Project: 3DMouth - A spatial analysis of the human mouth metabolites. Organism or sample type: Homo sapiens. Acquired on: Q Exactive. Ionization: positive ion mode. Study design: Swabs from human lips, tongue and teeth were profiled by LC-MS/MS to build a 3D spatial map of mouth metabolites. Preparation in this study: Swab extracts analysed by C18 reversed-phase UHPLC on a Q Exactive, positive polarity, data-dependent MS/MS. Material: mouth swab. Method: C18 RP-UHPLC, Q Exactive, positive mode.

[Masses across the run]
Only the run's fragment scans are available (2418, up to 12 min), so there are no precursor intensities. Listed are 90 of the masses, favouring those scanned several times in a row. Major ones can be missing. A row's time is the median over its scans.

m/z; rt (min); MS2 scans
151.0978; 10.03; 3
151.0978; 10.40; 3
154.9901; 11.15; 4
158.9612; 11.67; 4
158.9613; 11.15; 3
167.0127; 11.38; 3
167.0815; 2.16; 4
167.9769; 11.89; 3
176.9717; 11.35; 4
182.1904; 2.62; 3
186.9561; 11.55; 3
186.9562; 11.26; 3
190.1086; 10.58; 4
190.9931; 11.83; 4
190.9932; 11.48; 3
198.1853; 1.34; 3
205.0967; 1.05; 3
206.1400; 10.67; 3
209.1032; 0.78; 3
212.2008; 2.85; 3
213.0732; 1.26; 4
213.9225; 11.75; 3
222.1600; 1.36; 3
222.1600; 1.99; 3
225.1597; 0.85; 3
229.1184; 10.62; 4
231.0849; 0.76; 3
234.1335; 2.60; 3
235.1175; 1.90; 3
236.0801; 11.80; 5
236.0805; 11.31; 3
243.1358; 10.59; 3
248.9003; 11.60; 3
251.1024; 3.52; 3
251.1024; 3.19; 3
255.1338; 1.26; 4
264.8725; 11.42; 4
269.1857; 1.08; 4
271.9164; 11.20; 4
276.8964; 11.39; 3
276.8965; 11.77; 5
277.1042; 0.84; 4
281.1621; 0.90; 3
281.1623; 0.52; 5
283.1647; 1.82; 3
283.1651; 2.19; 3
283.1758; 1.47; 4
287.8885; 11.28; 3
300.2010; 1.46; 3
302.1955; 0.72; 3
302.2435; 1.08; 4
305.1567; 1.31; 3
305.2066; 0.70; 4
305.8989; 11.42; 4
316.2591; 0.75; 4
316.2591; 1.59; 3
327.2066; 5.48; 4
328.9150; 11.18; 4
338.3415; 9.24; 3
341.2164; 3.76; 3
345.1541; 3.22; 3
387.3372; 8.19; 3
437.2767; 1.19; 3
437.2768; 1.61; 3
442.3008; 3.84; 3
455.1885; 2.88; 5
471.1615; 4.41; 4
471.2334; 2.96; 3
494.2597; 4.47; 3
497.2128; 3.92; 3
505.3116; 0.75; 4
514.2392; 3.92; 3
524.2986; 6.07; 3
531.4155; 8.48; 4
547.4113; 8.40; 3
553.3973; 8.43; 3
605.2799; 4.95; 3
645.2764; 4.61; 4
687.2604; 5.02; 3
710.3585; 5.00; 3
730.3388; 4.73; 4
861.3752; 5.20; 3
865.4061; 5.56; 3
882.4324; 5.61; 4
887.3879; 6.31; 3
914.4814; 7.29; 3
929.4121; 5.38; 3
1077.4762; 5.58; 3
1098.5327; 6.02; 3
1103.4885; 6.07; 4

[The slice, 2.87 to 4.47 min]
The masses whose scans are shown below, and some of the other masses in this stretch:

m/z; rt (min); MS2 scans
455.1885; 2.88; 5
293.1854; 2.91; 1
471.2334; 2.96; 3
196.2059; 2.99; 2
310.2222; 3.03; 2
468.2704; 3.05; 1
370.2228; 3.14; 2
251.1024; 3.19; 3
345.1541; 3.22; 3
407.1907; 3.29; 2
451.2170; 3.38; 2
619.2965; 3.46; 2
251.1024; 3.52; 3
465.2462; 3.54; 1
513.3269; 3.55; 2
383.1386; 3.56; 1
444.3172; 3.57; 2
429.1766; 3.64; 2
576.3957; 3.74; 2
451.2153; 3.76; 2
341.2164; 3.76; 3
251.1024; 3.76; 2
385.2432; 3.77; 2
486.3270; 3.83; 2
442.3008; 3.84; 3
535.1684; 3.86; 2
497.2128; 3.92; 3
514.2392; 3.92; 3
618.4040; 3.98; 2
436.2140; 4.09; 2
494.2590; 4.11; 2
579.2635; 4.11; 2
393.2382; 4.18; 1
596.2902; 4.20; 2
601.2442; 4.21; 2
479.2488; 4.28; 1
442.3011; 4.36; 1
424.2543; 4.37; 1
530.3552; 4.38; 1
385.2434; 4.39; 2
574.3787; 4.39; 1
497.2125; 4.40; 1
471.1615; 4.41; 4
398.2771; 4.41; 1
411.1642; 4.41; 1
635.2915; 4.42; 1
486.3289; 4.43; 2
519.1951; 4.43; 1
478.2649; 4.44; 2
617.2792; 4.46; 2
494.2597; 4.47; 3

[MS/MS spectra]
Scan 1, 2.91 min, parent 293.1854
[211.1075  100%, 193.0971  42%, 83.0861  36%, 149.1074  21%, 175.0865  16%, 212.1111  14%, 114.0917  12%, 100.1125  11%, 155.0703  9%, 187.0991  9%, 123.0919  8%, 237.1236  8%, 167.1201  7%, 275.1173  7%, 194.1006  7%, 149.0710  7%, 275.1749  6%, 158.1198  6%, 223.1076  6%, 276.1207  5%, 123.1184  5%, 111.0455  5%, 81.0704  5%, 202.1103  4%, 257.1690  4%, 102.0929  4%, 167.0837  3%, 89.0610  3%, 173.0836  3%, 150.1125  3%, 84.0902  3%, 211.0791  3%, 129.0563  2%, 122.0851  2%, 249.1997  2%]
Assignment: C16H25N2O3+; most likely C16H24N2O3 as [M+H]+. No structure assigned. (p = 0.84).
Assigned peaks:
275.1749 = C16H23N2O2+ (H2O lost)
237.1236 = C12H17N2O3+ (C4H8 lost)
223.1076 = C11H15N2O3+ (C5H10 lost)
211.1075 = C10H15N2O3+ (C6H10 lost)
193.0971 = C10H13N2O2+
175.0865 = C10H11N2O+
149.1074 = C9H13N2+
149.0710 = C8H9N2O+
123.0919 = C7H11N2+
114.0917 = C6H12NO+
100.1125 = C6H14N+
83.0861 = C6H11+
81.0704 = C6H9+

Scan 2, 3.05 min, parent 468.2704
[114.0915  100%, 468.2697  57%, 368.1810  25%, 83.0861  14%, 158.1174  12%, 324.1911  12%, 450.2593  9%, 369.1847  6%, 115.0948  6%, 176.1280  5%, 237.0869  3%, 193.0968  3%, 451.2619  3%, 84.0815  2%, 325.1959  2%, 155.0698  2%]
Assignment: C23H38N3O7+; most likely C23H37N3O7 as [M+H]+. No structure assigned. (p = 0.93).
Assigned peaks:
468.2697 = C23H38N3O7+ (precursor)
450.2593 = C23H36N3O6+ (H2O lost)
368.1810 = C17H26N3O6+
324.1911 = C16H26N3O4+
176.1280 = C8H18NO3+
158.1174 = C8H16NO2+
114.0915 = C6H12NO+
83.0861 = C6H11+

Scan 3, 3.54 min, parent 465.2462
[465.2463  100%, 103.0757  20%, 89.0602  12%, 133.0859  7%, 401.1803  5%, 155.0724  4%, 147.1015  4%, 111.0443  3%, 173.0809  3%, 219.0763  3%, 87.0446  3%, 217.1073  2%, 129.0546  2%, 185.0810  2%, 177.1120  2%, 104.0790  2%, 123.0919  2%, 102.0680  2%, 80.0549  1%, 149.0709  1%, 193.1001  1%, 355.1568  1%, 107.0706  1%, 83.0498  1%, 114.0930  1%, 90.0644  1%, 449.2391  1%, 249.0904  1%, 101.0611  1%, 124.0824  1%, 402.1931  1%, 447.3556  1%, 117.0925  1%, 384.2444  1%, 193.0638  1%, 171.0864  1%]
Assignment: C20H42KO9+; most likely C20H42O9 as [M+K]+. No structure assigned. Another ion of the same compound would help confirm this. (p = 0.92).
Assigned peaks:
465.2463 = C20H42KO9+ (precursor)
217.1073 = C10H17O5+
193.1001 = C10H18KO+
185.0810 = C9H13O4+
177.1120 = C8H17O4+
173.0809 = C8H13O4+
147.1015 = C7H15O3+
133.0859 = C6H13O3+
129.0546 = C6H9O3+
111.0443 = C6H7O2+
107.0706 = C4H11O3+
103.0757 = C5H11O2+
89.0602 = C4H9O2+
87.0446 = C4H7O2+
83.0498 = C5H7O+

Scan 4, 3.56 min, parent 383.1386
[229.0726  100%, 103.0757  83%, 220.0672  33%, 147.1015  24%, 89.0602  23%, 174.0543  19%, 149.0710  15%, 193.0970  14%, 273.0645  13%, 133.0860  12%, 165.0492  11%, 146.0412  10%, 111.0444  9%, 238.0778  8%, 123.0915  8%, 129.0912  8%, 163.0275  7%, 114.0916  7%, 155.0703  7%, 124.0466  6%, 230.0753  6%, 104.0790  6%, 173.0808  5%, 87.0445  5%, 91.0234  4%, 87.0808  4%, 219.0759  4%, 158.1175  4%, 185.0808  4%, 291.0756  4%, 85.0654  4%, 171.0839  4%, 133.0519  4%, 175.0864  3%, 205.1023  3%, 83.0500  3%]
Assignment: Low-mass fragments fit 123.0915 C7H11N2+, 111.0444 C6H7O2+, 103.0757 C5H11O2+, 89.0602 C4H9O2+. Candidate ion formulas, none certain: C16H23N4O5S+ 0.16.

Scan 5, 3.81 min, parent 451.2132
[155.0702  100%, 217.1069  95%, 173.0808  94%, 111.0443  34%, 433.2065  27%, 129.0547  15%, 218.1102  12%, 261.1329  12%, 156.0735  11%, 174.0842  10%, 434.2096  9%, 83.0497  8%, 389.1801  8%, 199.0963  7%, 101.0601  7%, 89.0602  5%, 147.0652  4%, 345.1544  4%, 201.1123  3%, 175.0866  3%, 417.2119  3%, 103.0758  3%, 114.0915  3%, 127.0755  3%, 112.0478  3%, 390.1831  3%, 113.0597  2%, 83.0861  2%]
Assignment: Low-mass fragments fit 111.0443 C6H7O2+, 101.0601 C5H9O2+, 89.0602 C4H9O2+, 83.0497 C5H7O+. Candidate ion formulas, none certain: C24H35O6S+ 0.14; C22H29F2N4O4+ 0.10.

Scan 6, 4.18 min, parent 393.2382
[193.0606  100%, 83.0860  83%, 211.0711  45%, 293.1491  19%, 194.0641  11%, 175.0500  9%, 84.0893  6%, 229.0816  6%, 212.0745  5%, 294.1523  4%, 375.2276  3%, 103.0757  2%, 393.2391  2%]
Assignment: Best formula C21H32N2O5 as [M+H]+; not identified further.
Assigned peaks:
393.2391 = C21H33N2O5+ (precursor)
293.1491 = C15H21N2O4+
229.0816 = C9H13N2O5+
211.0711 = C9H11N2O4+
193.0606 = C9H9N2O3+
175.0500 = C9H7N2O2+
83.0860 = C6H11+

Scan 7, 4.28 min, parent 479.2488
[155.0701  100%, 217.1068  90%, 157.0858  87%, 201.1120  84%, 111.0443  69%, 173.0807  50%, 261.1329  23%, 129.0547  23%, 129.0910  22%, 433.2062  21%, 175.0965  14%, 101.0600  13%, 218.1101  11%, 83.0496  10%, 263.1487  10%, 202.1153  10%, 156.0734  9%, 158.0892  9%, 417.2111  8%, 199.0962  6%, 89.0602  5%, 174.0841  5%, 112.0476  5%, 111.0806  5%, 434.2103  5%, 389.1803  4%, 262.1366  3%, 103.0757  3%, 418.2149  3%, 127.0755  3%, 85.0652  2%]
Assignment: C22H39O11+; most likely C22H38O11 as [M+H]+. No structure assigned. (p = 0.79).
Assigned peaks:
433.2062 = C20H33O10+ (C2H6O lost)
417.2111 = C20H33O9+ (C2H6O2 lost)
389.1803 = C18H29O9+ (C4H10O2 lost)
263.1487 = C12H23O6+
261.1329 = C12H21O6+
217.1068 = C10H17O5+
201.1120 = C10H17O4+
199.0962 = C10H15O4+
175.0965 = C8H15O4+
173.0807 = C8H13O4+
157.0858 = C8H13O3+
129.0910 = C7H13O2+
129.0547 = C6H9O3+
111.0806 = C7H11O+
111.0443 = C6H7O2+
101.0600 = C5H9O2+
89.0602 = C4H9O2+
83.0496 = C5H7O+
Chance of each structure for C22H38O11 [M+H]+:
0.07 CCOC(=O)CCCCC(=O)OCCOCCOCCOC(=O)CCCCC(=O)OCCO (in silico)
0.03 CCOC(=O)CCCCC(=O)OCCOCCOC(=O)CCCCC(=O)OCCOCCO (in silico)
0.90 not listed

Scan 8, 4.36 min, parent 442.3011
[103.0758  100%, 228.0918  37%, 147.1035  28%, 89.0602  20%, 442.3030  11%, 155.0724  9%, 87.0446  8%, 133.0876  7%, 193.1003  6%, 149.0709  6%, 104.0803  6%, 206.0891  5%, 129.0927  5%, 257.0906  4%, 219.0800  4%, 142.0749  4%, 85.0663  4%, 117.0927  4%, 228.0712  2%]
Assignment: C20H44NO9+; most likely C20H40O9 as [M+NH4]+. No structure assigned. A better scan would help confirm this. (p = 0.87).
Assigned peaks:
442.3030 = C20H44NO9+ (precursor)
103.0758 = C5H11O2+
89.0602 = C4H9O2+
87.0446 = C4H7O2+
Chance of each structure for C20H40O9 [M+NH4]+:
0.35 C=CCOCCOCCOCCOCCOCCOCCOCCOCCOC
0.03 COCCOCCOCCOCCOCCOCCOCCC(=O)OC(C)(C)C
0.62 not listed

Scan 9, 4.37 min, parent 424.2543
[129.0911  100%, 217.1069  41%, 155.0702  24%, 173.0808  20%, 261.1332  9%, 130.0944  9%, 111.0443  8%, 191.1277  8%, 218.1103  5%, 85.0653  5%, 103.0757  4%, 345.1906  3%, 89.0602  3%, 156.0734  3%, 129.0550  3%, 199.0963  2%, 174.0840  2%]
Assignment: C19H38NO9+; most likely C19H34O9 as [M+NH4]+. No structure assigned. (p = 0.87).
Assigned peaks:
261.1332 = C12H21O6+
217.1069 = C10H17O5+
191.1277 = C9H19O4+
173.0808 = C8H13O4+
129.0911 = C7H13O2+
111.0443 = C6H7O2+
103.0757 = C5H11O2+
85.0653 = C5H9O+

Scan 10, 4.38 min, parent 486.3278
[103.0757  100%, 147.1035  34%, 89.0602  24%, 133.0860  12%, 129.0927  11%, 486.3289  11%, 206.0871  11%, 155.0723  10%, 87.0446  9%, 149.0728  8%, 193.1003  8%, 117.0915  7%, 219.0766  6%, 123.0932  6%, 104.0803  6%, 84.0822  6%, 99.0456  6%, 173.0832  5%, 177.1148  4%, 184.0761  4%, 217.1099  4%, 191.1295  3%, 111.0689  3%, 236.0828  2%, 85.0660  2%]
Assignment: Tentatively C=CCOCCOCCOCCOCCOCCOCCOCCOCCOCCOC (C22H44O10, [M+NH4]+). (p = 0.56). Likely class: Organooxygen compounds. A better scan would help confirm this.
Assigned peaks:
486.3289 = C22H48NO10+ (precursor)
184.0761 = C12H10NO+
133.0860 = C6H13O3+
117.0915 = C6H13O2+
103.0757 = C5H11O2+
89.0602 = C4H9O2+
87.0446 = C4H7O2+
Chance of each structure for C22H44O10 [M+NH4]+:
0.56 C=CCOCCOCCOCCOCCOCCOCCOCCOCCOCCOC
0.44 not listed

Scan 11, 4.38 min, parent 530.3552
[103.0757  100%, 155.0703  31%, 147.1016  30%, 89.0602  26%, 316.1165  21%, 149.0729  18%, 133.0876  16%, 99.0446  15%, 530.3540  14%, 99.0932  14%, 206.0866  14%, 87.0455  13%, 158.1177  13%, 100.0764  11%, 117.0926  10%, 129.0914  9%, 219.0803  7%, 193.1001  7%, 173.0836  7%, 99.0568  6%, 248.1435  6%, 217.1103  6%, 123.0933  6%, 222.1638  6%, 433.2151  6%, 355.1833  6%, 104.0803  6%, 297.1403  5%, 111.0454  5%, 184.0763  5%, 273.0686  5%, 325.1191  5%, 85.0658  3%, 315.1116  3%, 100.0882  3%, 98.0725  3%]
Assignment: Best ion formula, uncertain: C24H52NO11+. (p = 0.65).
Assigned peaks:
530.3540 = C24H52NO11+ (precursor)
248.1435 = C18H18N+
219.0803 = C16H11O+
184.0763 = C12H10NO+
158.1177 = C8H16NO2+
147.1016 = C7H15O3+
129.0914 = C7H13O2+
103.0757 = C5H11O2+
99.0446 = C5H7O2+
89.0602 = C4H9O2+

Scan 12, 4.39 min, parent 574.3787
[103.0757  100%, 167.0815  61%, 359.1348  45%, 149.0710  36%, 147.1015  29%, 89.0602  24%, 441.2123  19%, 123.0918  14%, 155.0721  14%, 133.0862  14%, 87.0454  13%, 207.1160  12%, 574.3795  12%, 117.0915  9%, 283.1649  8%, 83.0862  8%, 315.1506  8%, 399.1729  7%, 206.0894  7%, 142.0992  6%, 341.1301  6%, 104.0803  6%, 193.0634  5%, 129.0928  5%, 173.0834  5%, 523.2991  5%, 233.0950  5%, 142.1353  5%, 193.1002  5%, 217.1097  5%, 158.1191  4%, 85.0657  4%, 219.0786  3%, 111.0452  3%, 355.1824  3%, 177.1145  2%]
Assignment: C26H56NO12+; most likely C26H52O12 as [M+NH4]+. No structure assigned.

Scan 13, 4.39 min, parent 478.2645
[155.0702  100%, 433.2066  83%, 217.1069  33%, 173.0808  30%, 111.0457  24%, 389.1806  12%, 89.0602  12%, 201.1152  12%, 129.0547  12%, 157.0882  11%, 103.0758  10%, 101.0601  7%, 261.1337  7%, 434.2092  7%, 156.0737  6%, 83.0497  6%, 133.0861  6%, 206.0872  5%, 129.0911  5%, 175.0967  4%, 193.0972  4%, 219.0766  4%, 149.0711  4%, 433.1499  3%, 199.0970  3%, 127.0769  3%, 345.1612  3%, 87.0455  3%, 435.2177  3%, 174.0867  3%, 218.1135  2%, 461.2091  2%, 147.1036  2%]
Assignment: C22H40NO10+; most likely C22H36O10 as [M+NH4]+. No structure assigned. A better scan would help confirm this. (p = 0.82).
Assigned peaks:
433.2066 = C20H33O10+ (C2H7N lost)
389.1806 = C18H29O9+ (C4H11NO lost)
261.1337 = C12H21O6+
217.1069 = C10H17O5+
201.1152 = C13H15NO+•
175.0967 = C8H15O4+
173.0808 = C8H13O4+
157.0882 = C11H11N+•
133.0861 = C6H13O3+
129.0911 = C7H13O2+
129.0547 = C6H9O3+
103.0758 = C5H11O2+
101.0601 = C5H9O2+
89.0602 = C4H9O2+
83.0497 = C5H7O+

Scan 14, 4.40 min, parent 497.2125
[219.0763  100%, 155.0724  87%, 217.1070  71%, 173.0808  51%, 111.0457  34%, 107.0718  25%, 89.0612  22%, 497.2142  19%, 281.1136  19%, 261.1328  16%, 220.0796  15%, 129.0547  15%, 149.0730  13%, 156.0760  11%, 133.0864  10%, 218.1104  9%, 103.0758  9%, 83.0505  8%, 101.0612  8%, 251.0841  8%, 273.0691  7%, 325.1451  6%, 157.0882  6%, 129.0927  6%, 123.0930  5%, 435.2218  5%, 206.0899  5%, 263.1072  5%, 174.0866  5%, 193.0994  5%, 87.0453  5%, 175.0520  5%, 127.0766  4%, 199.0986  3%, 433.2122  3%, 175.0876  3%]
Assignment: Likely magnesium adduct ion: MgC17H37N4O9S+. (p = 0.82)

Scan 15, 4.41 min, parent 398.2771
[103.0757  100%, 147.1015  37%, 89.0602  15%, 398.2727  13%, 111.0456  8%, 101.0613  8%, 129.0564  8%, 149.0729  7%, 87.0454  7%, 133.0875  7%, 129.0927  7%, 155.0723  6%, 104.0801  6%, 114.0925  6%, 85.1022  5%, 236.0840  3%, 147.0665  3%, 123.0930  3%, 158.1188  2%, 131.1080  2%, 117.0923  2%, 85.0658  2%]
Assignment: Low-mass fragments fit 103.0757 C5H11O2+, 89.0602 C4H9O2+.

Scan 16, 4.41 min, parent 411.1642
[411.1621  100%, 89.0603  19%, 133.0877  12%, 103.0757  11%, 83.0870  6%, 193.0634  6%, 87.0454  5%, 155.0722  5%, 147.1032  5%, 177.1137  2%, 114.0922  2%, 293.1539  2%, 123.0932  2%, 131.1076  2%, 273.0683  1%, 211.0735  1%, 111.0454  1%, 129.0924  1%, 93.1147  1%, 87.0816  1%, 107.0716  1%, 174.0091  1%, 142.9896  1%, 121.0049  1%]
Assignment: Best ion formula, uncertain: C18H28NaO9+. Another ion of the same compound would help confirm this.

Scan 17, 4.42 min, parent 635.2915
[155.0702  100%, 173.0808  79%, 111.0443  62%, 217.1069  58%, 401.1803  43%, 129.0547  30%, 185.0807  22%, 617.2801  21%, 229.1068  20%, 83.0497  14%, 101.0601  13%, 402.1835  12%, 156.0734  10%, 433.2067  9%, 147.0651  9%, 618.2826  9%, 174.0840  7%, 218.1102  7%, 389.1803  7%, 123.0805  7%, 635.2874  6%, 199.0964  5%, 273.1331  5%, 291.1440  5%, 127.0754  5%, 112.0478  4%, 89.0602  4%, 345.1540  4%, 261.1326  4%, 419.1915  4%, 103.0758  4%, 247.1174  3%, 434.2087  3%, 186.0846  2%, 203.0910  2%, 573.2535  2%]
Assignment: C29H47O15+; most likely C29H46O15 as [M+H]+. No structure assigned. (p = 0.86).
Assigned peaks:
635.2874 = C29H47O15+ (precursor)
617.2801 = C29H45O14+ (H2O lost)
433.2067 = C20H33O10+
401.1803 = C19H29O9+
389.1803 = C18H29O9+
291.1440 = C13H23O7+
273.1331 = C13H21O6+
229.1068 = C11H17O5+
217.1069 = C10H17O5+
199.0964 = C10H15O4+
185.0807 = C9H13O4+
173.0808 = C8H13O4+
147.0651 = C6H11O4+
129.0547 = C6H9O3+
127.0754 = C7H11O2+
123.0805 = C8H11O+
111.0443 = C6H7O2+
101.0601 = C5H9O2+
89.0602 = C4H9O2+
83.0497 = C5H7O+

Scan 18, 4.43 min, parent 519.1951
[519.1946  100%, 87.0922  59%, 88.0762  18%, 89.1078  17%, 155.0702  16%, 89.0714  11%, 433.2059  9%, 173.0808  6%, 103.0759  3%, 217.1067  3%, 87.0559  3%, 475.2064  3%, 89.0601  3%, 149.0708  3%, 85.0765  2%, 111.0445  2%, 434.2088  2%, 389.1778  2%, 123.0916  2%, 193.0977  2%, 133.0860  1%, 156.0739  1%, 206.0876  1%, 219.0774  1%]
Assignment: Low-mass fragments fit 103.0759 C5H11O2+, 89.1078 C4H13N2+, 89.0714 C3H9N2O+, 88.0762 C4H10NO+, 87.0922 C4H11N2+, 87.0559 C3H7N2O+. Candidate ion formulas, none certain: C29H31N2O5S+ 0.11.

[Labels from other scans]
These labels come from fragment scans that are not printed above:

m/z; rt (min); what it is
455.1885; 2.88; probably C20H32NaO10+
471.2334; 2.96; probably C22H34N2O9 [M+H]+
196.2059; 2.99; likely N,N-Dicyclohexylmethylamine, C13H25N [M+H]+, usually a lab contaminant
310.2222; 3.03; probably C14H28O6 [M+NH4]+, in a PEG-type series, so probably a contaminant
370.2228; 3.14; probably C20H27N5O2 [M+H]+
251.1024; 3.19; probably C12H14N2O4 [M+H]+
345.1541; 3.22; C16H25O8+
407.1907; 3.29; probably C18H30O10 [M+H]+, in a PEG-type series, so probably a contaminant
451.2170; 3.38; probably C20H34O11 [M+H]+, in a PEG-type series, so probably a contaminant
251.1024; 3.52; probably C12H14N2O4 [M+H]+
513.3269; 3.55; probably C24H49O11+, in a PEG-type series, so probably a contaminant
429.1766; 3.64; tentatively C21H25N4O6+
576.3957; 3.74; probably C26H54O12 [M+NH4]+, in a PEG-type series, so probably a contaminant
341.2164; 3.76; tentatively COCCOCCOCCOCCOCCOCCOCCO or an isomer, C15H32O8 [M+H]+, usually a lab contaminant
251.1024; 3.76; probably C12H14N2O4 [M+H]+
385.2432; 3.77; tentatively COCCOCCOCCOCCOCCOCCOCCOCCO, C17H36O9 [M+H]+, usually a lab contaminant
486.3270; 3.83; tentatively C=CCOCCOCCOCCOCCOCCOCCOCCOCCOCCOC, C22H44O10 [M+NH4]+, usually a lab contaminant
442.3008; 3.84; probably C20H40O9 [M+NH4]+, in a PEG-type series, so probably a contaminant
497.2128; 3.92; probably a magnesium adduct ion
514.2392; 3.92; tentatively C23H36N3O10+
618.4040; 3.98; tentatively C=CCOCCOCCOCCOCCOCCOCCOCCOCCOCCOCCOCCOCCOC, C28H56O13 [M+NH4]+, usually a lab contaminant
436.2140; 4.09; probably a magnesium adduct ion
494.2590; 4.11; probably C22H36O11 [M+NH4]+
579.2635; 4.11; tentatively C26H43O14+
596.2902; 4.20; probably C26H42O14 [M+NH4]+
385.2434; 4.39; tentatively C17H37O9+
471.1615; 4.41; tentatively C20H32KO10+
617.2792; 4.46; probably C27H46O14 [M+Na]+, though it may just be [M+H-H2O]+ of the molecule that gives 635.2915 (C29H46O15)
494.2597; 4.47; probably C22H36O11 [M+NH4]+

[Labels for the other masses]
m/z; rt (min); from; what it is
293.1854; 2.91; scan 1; probably C16H24N2O3 [M+H]+
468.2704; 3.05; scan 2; probably C23H37N3O7 [M+H]+
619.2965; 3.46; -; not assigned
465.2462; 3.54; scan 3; probably C20H42O9 [M+K]+
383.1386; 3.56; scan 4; not assigned
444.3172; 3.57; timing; probably [M+NH4]+ of the molecule that gives 465.2462 (C20H42O9)
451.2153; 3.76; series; probably an ethoxylated polymer, one of a series 44.026 Da apart in neutral mass
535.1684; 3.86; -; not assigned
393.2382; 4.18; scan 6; probably C21H32N2O5 [M+H]+
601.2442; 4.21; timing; probably [M+Na]+ of the molecule that gives 596.2902 (C26H42O14)
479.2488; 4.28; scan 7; probably C22H38O11 [M+H]+
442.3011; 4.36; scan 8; probably C20H40O9 [M+NH4]+
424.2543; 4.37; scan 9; probably C19H34O9 [M+NH4]+
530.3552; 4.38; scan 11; tentatively C24H52NO11+
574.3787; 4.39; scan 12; probably C26H52O12 [M+NH4]+, in a PEG-type series, so probably a contaminant
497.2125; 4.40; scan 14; probably a magnesium adduct ion
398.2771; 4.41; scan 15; not assigned
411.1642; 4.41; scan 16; tentatively C18H28NaO9+
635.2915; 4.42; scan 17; probably C29H46O15 [M+H]+
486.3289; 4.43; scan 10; tentatively C=CCOCCOCCOCCOCCOCCOCCOCCOCCOCCOC, C22H44O10 [M+NH4]+, usually a lab contaminant
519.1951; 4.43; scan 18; not assigned
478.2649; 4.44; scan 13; probably C22H36O10 [M+NH4]+

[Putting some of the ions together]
- At 3.54 min, 2 masses probably come from one molecule, C20H42O9: 465.2462 [M+K]+ and 444.3172 [M+NH4]+.
- At 4.20 min, 2 masses probably come from one molecule, C26H42O14: 596.2902 [M+NH4]+ and 601.2442 [M+Na]+.